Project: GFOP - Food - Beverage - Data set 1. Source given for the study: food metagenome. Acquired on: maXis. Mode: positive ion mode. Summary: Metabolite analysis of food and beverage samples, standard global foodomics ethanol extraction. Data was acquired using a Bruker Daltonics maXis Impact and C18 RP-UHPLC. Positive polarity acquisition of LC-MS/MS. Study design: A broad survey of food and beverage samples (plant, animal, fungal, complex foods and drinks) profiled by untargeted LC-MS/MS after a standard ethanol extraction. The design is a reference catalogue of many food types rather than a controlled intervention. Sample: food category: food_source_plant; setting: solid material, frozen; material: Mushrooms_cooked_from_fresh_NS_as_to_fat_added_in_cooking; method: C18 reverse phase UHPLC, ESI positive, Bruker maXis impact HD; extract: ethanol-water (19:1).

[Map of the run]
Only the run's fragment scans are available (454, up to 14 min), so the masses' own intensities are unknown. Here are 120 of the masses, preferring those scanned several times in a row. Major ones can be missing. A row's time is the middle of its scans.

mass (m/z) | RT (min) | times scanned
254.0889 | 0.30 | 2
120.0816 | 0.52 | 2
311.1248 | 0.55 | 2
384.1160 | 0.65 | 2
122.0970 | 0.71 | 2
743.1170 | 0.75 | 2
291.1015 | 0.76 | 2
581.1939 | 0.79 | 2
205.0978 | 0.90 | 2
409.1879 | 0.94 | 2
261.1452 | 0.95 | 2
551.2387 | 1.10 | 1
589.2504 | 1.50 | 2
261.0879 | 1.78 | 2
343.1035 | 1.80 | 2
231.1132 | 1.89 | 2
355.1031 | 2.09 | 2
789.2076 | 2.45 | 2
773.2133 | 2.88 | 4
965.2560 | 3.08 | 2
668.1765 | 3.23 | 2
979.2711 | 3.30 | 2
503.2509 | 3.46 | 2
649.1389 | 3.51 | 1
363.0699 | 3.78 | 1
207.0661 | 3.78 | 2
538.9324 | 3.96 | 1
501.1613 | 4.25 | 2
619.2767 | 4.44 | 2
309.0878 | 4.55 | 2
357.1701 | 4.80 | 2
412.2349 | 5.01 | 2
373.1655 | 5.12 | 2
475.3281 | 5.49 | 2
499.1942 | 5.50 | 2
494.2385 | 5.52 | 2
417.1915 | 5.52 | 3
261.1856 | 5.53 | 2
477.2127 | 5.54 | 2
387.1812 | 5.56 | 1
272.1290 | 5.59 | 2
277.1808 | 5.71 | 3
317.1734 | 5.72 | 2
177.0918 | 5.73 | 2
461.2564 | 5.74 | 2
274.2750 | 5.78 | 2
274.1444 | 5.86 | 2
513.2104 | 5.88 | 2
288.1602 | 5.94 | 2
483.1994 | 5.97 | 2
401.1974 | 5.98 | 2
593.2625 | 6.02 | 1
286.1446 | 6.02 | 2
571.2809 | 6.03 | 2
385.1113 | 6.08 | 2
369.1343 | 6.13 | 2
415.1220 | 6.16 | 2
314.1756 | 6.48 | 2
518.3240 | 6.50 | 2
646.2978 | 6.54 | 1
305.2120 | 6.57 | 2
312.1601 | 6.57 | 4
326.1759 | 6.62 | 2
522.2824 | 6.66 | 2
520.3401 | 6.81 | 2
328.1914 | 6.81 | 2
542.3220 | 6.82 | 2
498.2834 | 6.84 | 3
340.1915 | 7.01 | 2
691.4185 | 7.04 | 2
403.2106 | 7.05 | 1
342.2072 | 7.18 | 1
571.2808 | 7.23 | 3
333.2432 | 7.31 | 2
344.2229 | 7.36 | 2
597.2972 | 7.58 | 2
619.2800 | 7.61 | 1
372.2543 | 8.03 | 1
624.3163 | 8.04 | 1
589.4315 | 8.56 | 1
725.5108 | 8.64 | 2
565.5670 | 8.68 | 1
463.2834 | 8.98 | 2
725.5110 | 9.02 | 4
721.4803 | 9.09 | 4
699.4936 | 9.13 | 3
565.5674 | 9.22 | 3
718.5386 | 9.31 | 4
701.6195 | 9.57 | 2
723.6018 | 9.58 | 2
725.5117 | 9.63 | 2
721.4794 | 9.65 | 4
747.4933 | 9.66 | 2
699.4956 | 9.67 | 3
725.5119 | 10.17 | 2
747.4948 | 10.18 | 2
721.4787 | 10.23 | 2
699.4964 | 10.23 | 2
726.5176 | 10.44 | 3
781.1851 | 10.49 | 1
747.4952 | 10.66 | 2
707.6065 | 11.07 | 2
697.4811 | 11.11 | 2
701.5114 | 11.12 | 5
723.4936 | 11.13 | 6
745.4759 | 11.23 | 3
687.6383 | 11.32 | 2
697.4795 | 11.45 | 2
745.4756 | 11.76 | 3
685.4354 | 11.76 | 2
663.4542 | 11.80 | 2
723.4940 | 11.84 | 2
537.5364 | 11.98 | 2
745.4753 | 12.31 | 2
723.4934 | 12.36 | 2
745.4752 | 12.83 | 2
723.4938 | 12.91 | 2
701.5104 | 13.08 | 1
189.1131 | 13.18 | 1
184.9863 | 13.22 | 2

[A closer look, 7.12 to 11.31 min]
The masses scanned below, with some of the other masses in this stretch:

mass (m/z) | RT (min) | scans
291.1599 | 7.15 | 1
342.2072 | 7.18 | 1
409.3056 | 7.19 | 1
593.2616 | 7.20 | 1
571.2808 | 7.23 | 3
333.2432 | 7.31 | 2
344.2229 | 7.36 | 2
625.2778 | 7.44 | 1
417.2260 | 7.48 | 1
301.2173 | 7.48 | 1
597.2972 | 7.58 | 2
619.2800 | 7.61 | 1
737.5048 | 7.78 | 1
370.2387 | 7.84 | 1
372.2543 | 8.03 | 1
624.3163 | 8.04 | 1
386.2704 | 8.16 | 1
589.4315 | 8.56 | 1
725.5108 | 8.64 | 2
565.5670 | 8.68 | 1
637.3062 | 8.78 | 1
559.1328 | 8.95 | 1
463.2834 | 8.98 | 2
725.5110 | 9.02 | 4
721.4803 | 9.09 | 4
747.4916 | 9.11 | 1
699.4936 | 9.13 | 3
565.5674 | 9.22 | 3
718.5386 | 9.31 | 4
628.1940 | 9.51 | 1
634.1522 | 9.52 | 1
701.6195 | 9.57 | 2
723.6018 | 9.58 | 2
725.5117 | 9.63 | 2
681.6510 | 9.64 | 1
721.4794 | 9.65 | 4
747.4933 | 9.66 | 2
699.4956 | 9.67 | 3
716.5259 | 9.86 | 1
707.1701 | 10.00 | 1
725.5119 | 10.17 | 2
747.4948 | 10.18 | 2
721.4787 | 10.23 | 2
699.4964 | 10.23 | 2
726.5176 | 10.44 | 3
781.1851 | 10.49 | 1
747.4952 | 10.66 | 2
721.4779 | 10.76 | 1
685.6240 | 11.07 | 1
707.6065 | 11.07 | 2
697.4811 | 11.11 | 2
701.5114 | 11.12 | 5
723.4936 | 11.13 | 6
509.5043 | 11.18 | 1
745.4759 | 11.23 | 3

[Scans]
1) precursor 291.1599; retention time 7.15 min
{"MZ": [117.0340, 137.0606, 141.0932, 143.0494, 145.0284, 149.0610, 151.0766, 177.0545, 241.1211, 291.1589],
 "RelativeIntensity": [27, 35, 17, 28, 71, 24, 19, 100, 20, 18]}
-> The ion is C17H23O4+. (p = 1.00).
Fragment ions: 291.1589 = C17H23O4+ precursor; 177.0545 = C10H9O3+; 151.0766 = C9H11O2+; 149.0610 = C9H9O2+; 145.0284 = C9H5O2+; 143.0494 = C10H7O+; 137.0606 = C8H9O2+; 117.0340 = C8H5O+

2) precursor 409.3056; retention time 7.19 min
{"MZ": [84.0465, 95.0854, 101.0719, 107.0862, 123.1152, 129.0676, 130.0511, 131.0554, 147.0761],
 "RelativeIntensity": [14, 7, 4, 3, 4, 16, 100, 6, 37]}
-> FA 18:2 amide of glutamine, C23H40N2O4, [M+H]+ (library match). The chain is known only by its carbons and double bonds. Class: N-acyl amide.
Fragment ions: 147.0761 = C5H11N2O3+; 130.0511 = C5H8NO3+; 101.0719 = C4H9N2O+; 95.0854 = C7H11+

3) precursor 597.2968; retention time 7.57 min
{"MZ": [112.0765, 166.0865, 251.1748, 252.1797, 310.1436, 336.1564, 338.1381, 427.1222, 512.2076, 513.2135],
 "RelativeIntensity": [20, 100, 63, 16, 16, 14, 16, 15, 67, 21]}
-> C36H41N2O6+; most likely C36H40N2O6 as [M+H]+. No structure assigned. (p = 0.86). Likely class: Benzodioxoles.
Fragment ions: 512.2076 = C31H30NO6+; 310.1436 = C19H20NO3+; 166.0865 = C9H12NO2+; 112.0765 = C6H10NO+

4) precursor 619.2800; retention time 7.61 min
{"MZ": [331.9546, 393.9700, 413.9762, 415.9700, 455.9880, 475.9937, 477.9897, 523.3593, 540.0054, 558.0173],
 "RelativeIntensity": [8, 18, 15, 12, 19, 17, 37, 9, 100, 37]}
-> Appears at about the same time as scan 3, and the two masses fit one molecule, C36H40N2O6, as [M+H]+ there and [M+Na]+ here. The ion is then C36H40N2NaO6+.

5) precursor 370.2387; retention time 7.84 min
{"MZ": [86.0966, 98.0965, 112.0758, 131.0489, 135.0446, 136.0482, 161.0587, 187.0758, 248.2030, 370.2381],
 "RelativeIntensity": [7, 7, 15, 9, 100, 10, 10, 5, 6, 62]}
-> Tentatively O=C(C=CCCCCCCC=Cc1ccc2c(c1)OCO2)N1CCCCC1 (C23H31NO3, [M+H]+). (p = 0.59). Likely class: Benzodioxoles.
Structure candidates for C23H31NO3 [M+H]+, most likely first: O=C(C=CCCCCCCC=Cc1ccc2c(c1)OCO2)N1CCCCC1, p=59%; none of these, p=41%
Fragment ions: 370.2381 = C23H32NO3+ precursor; 248.2030 = C16H26NO+; 187.0758 = C12H11O2+; 135.0446 = C8H7O2+; 131.0489 = C9H7O+; 112.0758 = C6H10NO+; 98.0965 = C6H12N+; 86.0966 = C5H12N+

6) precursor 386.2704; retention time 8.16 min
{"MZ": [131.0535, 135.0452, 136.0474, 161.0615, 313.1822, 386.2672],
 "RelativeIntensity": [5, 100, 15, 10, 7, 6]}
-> Ion formula probably C24H36NO3+. (p = 0.73).
Fragment ions: 386.2672 = C24H36NO3+ precursor; 313.1822 = C20H25O3+; 135.0452 = C8H7O2+

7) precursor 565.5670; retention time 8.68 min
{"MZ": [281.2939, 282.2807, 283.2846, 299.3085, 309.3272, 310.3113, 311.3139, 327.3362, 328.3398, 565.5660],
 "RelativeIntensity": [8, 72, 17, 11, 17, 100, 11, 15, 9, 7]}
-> [M+H]+ of C36H72N2O2; a weak lead is N-[2-(hexadecanoylamino)ethyl]octadecanamide, CCCCCCCCCCCCCCCCCC(=O)NCCNC(=O)CCCCCCCCCCCCCCC or something close to it. (p = 0.52). Likely class: Fatty Acyls.
Structure candidates for C36H72N2O2 [M+H]+, most likely first: N-[2-(hexadecanoylamino)ethyl]octadecanamide, CCCCCCCCCCCCCCCCCC(=O)NCCNC(=O)CCCCCCCCCCCCCCC, p=43%; none of these, p=57%
Fragment ions: 565.5660 = C36H73N2O2+ precursor; 310.3113 = C20H40NO+; 309.3272 = C20H41N2+; 299.3085 = C18H39N2O+; 282.2807 = C18H36NO+

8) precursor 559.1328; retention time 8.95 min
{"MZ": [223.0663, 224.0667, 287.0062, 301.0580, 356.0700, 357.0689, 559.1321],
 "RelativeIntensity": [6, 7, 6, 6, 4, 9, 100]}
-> Likely siloxane background ion. A better scan would help confirm this. (p = 0.93)

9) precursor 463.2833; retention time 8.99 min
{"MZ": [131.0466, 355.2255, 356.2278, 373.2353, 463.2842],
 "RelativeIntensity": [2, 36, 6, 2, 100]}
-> C28H40NaO4+; most likely C28H40O4 as [M+Na]+. No structure assigned. (p = 0.76).
Structure candidates for C28H40O4 [M+Na]+, most likely first: Jiangxienone, CC(C)C(C)C=CC(C)C1CCC2C(=CC(=O)OC3(C)CCC=CC3=O)C(=O)CCC21C, p=48%; none of these, p=52%
Fragment ions: 463.2842 = C28H40NaO4+ precursor; 373.2353 = C21H34NaO4+; 355.2255 = C21H32NaO3+; 131.0466 = C7H8NaO+

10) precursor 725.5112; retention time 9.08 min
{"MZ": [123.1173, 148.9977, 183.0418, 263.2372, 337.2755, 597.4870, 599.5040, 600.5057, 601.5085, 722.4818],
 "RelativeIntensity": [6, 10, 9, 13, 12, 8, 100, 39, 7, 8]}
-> C41H74O8P+; most likely C41H73O8P as [M+H]+. No structure assigned. (p = 0.98).
Fragment ions: 599.5040 = C39H67O4+; 337.2755 = C21H37O3+; 263.2372 = C18H31O+; 183.0418 = C5H12O5P+; 123.1173 = C9H15+

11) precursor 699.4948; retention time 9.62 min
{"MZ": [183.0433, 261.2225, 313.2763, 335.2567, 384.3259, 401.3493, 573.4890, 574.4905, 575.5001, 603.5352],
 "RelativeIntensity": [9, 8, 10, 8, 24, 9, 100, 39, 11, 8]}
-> [M+H]+ of C39H71O8P; a weak lead is CCC=CCC=CCC=CCCCCCCCC(=O)OC(COC(=O)CCCCCCCCCCCCCCC)COP(=O)(O)OCC or something close to it. (p = 0.54).
Fragment ions: 603.5352 = C39H71O4+; 573.4890 = C37H65O4+; 313.2763 = C19H37O3+; 261.2225 = C18H29O+; 183.0433 = C5H12O5P+

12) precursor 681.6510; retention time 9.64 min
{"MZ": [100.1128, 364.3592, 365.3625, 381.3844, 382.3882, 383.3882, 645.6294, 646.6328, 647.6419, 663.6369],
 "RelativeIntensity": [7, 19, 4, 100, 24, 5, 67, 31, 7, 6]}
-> [M+H]+ of C42H84N2O4; a weak lead is CCCCCCC(O)CCCCCCCCCCC(=O)NCCCCCCNC(=O)CCCCCCCCCCC(O)CCCCCC or something close to it. (p = 0.51). Likely class: Fatty Acyls.
Fragment ions: 645.6294 = C42H81N2O2+; 381.3844 = C24H49N2O+; 364.3592 = C24H46NO+; 100.1128 = C6H14N+

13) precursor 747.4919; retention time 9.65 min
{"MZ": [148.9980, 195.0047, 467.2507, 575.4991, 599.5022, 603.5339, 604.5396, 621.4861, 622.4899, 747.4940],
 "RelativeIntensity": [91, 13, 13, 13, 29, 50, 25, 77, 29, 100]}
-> C41H73NaO8P+; most likely C41H73O8P as [M+Na]+. No structure assigned. (p = 0.97). Likely class: Glycerophospholipids.
Fragment ions: 747.4940 = C41H73NaO8P+ precursor; 599.5022 = C37H68NaO4+; 195.0047 = C3H9NaO6P+; 148.9980 = C2H7NaO4P+

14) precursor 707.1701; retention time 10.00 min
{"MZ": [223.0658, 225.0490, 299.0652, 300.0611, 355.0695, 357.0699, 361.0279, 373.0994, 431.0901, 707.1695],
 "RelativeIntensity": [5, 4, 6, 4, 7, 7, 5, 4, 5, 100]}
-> Likely siloxane background ion. A better scan would help confirm this. (p = 0.93)

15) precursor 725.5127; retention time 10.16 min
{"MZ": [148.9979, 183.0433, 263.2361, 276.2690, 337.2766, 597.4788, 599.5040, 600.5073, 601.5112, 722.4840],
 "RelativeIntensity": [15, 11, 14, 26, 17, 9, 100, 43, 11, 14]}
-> [M+H]+ of C41H73O8P; a weak lead is CCCCCC=CCC=CCCCCCCCC(=O)OCC(COP(=O)(O)OCC)OC(=O)CCCCCCCC=CCC=CCCCCC or something close to it. (p = 0.55). Likely class: Glycerophospholipids. A better scan would help confirm this.
Fragment ions: 599.5040 = C39H67O4+; 337.2766 = C21H37O3+; 183.0433 = C5H12O5P+

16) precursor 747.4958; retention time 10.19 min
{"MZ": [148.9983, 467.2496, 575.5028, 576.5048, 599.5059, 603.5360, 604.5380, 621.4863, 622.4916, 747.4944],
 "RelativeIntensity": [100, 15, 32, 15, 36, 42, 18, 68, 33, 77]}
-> Elutes with scan 15, and the two masses fit one molecule, C41H73O8P, as [M+H]+ there and [M+Na]+ here. So this ion is probably C41H73NaO8P+.
Fragment ions: 747.4944 = C41H73NaO8P+ precursor; 575.5028 = C35H68NaO4+; 148.9983 = C2H7NaO4P+

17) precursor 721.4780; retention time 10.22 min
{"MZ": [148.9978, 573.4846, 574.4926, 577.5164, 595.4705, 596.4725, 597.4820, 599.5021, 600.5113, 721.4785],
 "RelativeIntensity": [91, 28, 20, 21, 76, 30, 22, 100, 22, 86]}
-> Likely CCC=CCC=CCC=CCCCCCCCC(=O)OC(COC(=O)CCCCCCCCCCCCCCC)COP(=O)(O)OCC or a close isomer (C39H71O8P, [M+Na]+). (p = 0.90). Likely class: Glycerophospholipids.
Structure candidates for C39H71O8P [M+Na]+, most likely first: CCC=CCC=CCC=CCCCCCCCC(=O)OC(COC(=O)CCCCCCCCCCCCCCC)COP(=O)(O)OCC, p=31%; CCCC=CCC=CCCCCCCCC(=O)OC(COC(=O)CCCCCCCC=CCCCCCCCC)COP(=O)(O)OCC, p=4%; CCC=CCC=CCC=CCCCCCCCCCC(=O)OC(COC(=O)CCCCCCCCCCCCC)COP(=O)(O)OCC, p=3%; none of these, p=62%
Fragment ions: 721.4785 = C39H71NaO8P+ precursor; 599.5021 = C37H68NaO4+; 148.9978 = C2H7NaO4P+

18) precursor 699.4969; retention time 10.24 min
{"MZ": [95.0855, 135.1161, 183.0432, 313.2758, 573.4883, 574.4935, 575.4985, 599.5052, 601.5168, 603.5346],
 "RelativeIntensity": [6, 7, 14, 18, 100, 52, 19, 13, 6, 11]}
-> Comes out with scan 17, and the two masses fit one molecule, C39H71O8P, as [M+Na]+ there and [M+H]+ here. [M+H]+ of C39H71O8P; a weak lead is CCC=CCC=CCC=CCCCCCCCC(=O)OC(COC(=O)CCCCCCCCCCCCCCC)COP(=O)(O)OCC or something close to it. (p = 0.66). Likely class: Glycerophospholipids.
Fragment ions: 603.5346 = C39H71O4+; 599.5052 = C39H67O4+; 573.4883 = C37H65O4+; 313.2758 = C19H37O3+; 183.0432 = C5H12O5P+; 95.0855 = C7H11+

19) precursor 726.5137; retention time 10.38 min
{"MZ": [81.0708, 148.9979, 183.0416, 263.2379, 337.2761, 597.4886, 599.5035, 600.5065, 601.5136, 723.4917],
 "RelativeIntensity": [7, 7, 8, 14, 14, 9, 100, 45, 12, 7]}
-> Ion formula probably C41H74O8P+. The selected precursor is its M+1 isotope peak. (p = 0.64)

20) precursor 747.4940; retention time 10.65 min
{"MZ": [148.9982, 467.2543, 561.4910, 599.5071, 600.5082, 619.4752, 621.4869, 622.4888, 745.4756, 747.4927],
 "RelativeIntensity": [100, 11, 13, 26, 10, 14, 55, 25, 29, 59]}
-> [M+Na]+ of C41H73O8P; a weak lead is CCCCCC=CCC=CCCCCCCCC(=O)OCC(COP(=O)(O)OCC)OC(=O)CCCCCCCC=CCC=CCCCCC or something close to it. (p = 0.50). Likely class: Glycerophospholipids.
Fragment ions: 747.4927 = C41H73NaO8P+ precursor; 599.5071 = C39H67O4+; 561.4910 = C36H65O4+; 467.2543 = C23H41NaO6P+; 148.9982 = C2H7NaO4P+

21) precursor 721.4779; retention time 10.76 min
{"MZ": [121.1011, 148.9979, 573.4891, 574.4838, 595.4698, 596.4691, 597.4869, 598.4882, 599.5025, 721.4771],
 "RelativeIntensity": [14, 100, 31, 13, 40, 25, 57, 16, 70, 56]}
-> Likely CCC=CCC=CCC=CCCCCCCCC(=O)OC(COC(=O)CCCCCCCCCCCCCCC)COP(=O)(O)OCC or a close isomer (C39H71O8P, [M+Na]+). (p = 0.90). Likely class: Glycerophospholipids.
Structure candidates for C39H71O8P [M+Na]+, most likely first: CCC=CCC=CCC=CCCCCCCCC(=O)OC(COC(=O)CCCCCCCCCCCCCCC)COP(=O)(O)OCC, p=31%; CCCC=CCC=CCCCCCCCC(=O)OC(COC(=O)CCCCCCCC=CCCCCCCCC)COP(=O)(O)OCC, p=4%; CCC=CCC=CCC=CCCCCCCCCCC(=O)OC(COC(=O)CCCCCCCCCCCCC)COP(=O)(O)OCC, p=3%; none of these, p=62%
Fragment ions: 721.4771 = C39H71NaO8P+ precursor; 599.5025 = C37H68NaO4+; 597.4869 = C37H66NaO4+; 148.9979 = C2H7NaO4P+; 121.1011 = C9H13+

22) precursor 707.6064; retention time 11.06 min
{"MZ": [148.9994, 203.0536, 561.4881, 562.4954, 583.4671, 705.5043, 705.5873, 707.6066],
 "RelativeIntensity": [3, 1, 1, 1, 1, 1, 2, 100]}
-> Ion formula probably C44H84ClN2S+. A better scan would help confirm this.

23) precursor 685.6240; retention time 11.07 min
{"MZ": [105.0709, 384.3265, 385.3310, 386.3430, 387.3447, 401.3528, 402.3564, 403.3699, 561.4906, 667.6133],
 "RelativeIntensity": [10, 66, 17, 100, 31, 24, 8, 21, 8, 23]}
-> Ion formula probably C44H81N2O3+. (p = 0.59).
Structure candidates for C44H80N2O3 [M+H]+, most likely first: CCCCCCCCCCCCCCCCCC(=O)NCc1cccc(CNC(=O)CCCCCCCCCCC(O)CCCCCC)c1, p=26%; none of these, p=74%
Fragment ions: 667.6133 = C44H79N2O2+; 403.3699 = C26H47N2O+; 401.3528 = C26H45N2O+; 386.3430 = C26H44NO+; 384.3265 = C26H42NO+; 105.0709 = C8H9+

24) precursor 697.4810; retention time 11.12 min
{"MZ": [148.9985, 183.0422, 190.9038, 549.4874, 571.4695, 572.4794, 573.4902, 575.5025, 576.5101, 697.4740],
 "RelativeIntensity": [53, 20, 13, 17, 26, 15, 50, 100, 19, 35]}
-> C37H71NaO8P+; most likely C37H71O8P as [M+Na]+. No structure assigned. (p = 0.76). Likely class: Glycerophospholipids.
Fragment ions: 697.4740 = C37H71NaO8P+ precursor; 575.5025 = C35H68NaO4+; 573.4902 = C35H66NaO4+; 571.4695 = C35H64NaO4+; 148.9985 = C2H7NaO4P+

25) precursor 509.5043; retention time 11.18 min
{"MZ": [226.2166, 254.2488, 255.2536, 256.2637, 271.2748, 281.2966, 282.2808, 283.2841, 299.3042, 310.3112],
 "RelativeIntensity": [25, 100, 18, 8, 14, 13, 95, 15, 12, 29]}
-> [M+H]+ of C32H64N2O2; a weak lead is N-[2-(tetradecanoylamino)ethyl]hexadecanamide, CCCCCCCCCCCCCCCC(=O)NCCNC(=O)CCCCCCCCCCCCC or something close to it. (p = 0.50). Likely class: Fatty Acyls.
Fragment ions: 310.3112 = C20H40NO+; 282.2808 = C18H36NO+; 281.2966 = C18H37N2+; 271.2748 = C16H35N2O+; 256.2637 = C16H34NO+; 254.2488 = C16H32NO+; 226.2166 = C14H28NO+

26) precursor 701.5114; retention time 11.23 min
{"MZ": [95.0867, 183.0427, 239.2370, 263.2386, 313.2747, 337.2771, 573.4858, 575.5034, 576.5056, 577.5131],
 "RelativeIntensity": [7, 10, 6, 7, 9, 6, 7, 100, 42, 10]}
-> [M+H]+ of C39H73O8P; a weak lead is 1-palmitoyl-2-linoleoyl-glycero-3-phosphoethanol, CCCCCC=CCC=CCCCCCCCC(=O)OC(COC(=O)CCCCCCCCCCCCCCC)COP(=O)(O)OCC or something close to it. (p = 0.55). Likely class: Glycerophospholipids.
Fragment ions: 575.5034 = C37H67O4+; 313.2747 = C19H37O3+; 263.2386 = C18H31O+; 239.2370 = C16H31O+; 183.0427 = C5H12O5P+; 95.0867 = C7H11+

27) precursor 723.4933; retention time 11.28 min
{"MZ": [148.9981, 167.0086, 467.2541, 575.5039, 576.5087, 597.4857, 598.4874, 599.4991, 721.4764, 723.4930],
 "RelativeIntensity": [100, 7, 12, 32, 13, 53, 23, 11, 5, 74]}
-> Comes out with scan 26, and the two masses fit one molecule, C39H73O8P, as [M+H]+ there and [M+Na]+ here. Without that clue: [M+Na]+ of C39H73O8P; a weak lead is CCCCCC=CCC=CCCCCCCCC(=O)OCC(COP(=O)(O)OCC)OC(=O)CCCCCCCCCCCCCCC or something close to it. (p = 0.53). Likely class: Glycerophospholipids.
Fragment ions: 723.4930 = C39H73NaO8P+ precursor; 467.2541 = C23H41NaO6P+; 167.0086 = C2H9NaO5P+; 148.9981 = C2H7NaO4P+

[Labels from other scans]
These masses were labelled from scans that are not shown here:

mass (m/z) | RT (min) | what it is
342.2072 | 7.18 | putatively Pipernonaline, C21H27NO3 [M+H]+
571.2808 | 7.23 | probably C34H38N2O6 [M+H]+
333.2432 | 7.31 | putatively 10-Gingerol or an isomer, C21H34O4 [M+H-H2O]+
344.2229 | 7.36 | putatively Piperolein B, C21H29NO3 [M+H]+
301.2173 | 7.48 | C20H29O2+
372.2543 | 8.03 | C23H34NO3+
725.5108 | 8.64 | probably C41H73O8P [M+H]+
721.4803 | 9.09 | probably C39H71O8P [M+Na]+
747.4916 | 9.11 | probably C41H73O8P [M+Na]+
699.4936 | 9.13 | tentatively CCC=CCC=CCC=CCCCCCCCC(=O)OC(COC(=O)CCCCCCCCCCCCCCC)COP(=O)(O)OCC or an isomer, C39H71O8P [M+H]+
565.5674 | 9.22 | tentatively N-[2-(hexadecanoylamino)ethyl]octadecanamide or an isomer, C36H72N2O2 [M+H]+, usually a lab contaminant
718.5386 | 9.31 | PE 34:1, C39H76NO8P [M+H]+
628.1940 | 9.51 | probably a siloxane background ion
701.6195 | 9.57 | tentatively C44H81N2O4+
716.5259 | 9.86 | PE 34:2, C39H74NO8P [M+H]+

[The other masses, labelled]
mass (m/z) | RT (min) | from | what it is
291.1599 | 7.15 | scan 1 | C17H23O4+
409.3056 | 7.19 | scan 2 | putatively FA 18:2 amide of glutamine, C23H40N2O4 [M+H]+
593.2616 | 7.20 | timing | probably [M+Na]+ of the molecule that gives 571.2808 (C34H38N2O6)
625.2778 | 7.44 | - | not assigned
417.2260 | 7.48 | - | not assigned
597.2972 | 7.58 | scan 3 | probably C36H40N2O6 [M+H]+
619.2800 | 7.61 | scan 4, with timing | probably [M+Na]+ of the molecule that gives 597.2972 (C36H40N2O6)
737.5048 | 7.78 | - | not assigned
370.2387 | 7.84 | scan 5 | tentatively O=C(C=CCCCCCCC=Cc1ccc2c(c1)OCO2)N1CCCCC1, C23H31NO3 [M+H]+
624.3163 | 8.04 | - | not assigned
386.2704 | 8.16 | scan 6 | tentatively C24H36NO3+
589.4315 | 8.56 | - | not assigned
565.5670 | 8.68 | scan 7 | tentatively N-[2-(hexadecanoylamino)ethyl]octadecanamide or an isomer, C36H72N2O2 [M+H]+, usually a lab contaminant
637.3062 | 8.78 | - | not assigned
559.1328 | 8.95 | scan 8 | probably a siloxane background ion
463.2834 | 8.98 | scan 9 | probably C28H40O4 [M+Na]+
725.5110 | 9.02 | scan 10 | probably C41H73O8P [M+H]+
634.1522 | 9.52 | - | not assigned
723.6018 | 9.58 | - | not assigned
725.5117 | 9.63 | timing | probably [M+H]+ of the molecule that gives 747.4933 (C41H73O8P)
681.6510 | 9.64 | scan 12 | tentatively CCCCCCC(O)CCCCCCCCCCC(=O)NCCCCCCNC(=O)CCCCCCCCCCC(O)CCCCCC or an isomer, C42H84N2O4 [M+H]+, usually a lab contaminant
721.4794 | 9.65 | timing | probably [M+Na]+ of the molecule that gives 699.4956 (C39H71O8P)
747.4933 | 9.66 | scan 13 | probably C41H73O8P [M+Na]+
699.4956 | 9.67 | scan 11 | tentatively CCC=CCC=CCC=CCCCCCCCC(=O)OC(COC(=O)CCCCCCCCCCCCCCC)COP(=O)(O)OCC or an isomer, C39H71O8P [M+H]+
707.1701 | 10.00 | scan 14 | probably a siloxane background ion
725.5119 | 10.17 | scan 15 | tentatively CCCCCC=CCC=CCCCCCCCC(=O)OCC(COP(=O)(O)OCC)OC(=O)CCCCCCCC=CCC=CCCCCC or an isomer, C41H73O8P [M+H]+
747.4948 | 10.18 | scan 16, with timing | probably [M+Na]+ of the molecule that gives 725.5119 (C41H73O8P)
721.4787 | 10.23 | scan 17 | likely CCC=CCC=CCC=CCCCCCCCC(=O)OC(COC(=O)CCCCCCCCCCCCCCC)COP(=O)(O)OCC or an isomer, C39H71O8P [M+Na]+
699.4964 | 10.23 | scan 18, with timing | probably [M+H]+ of the molecule that gives 721.4787 (C39H71O8P)
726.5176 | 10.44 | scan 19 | perhaps an isotope peak of C41H74O8P+
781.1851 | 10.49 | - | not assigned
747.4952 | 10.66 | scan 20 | tentatively CCCCCC=CCC=CCCCCCCCC(=O)OCC(COP(=O)(O)OCC)OC(=O)CCCCCCCC=CCC=CCCCCC or an isomer, C41H73O8P [M+Na]+
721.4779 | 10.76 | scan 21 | likely CCC=CCC=CCC=CCCCCCCCC(=O)OC(COC(=O)CCCCCCCCCCCCCCC)COP(=O)(O)OCC or an isomer, C39H71O8P [M+Na]+
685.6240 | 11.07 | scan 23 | tentatively C44H81N2O3+
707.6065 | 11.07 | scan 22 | tentatively C44H84ClN2S+
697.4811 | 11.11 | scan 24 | probably C37H71O8P [M+Na]+
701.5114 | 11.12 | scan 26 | tentatively 1-palmitoyl-2-linoleoyl-glycero-3-phosphoethanol or an isomer, C39H73O8P [M+H]+
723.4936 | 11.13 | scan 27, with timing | tentatively CCCCCC=CCC=CCCCCCCCC(=O)OCC(COP(=O)(O)OCC)OC(=O)CCCCCCCCCCCCCCC or an isomer, C39H73O8P [M+Na]+, though it may just be [M+Na]+ of the molecule that gives 701.5114 (C39H73O8P)
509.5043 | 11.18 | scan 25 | tentatively N-[2-(tetradecanoylamino)ethyl]hexadecanamide or an isomer, C32H64N2O2 [M+H]+, usually a lab contaminant
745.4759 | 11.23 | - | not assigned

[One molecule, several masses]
- At 7.23 min, 2 masses probably come from one molecule, C34H38N2O6: 571.2808 [M+H]+ and 593.2616 [M+Na]+.
- At 7.58 min, 2 masses probably come from one molecule, C36H40N2O6: 597.2972 [M+H]+ and 619.2800 [M+Na]+.
- At 9.66 min, 2 masses probably come from one molecule, C41H73O8P: 747.4933 [M+Na]+ and 725.5117 [M+H]+.
- At 9.67 min, 2 masses probably come from one molecule, tentatively CCC=CCC=CCC=CCCCCCCCC(=O)OC(COC(=O)CCCCCCCCCCCCCCC)COP(=O)(O)OCC or an isomer (C39H71O8P): 699.4956 [M+H]+ and 721.4794 [M+Na]+.
- At 10.17 min, 2 masses probably come from one molecule, tentatively CCCCCC=CCC=CCCCCCCCC(=O)OCC(COP(=O)(O)OCC)OC(=O)CCCCCCCC=CCC=CCCCCC or an isomer (C41H73O8P): 725.5119 [M+H]+ and 747.4948 [M+Na]+.
- At 10.23 min, 2 masses probably come from one molecule, likely CCC=CCC=CCC=CCCCCCCCC(=O)OC(COC(=O)CCCCCCCCCCCCCCC)COP(=O)(O)OCC or an isomer (C39H71O8P): 721.4787 [M+Na]+ and 699.4964 [M+H]+.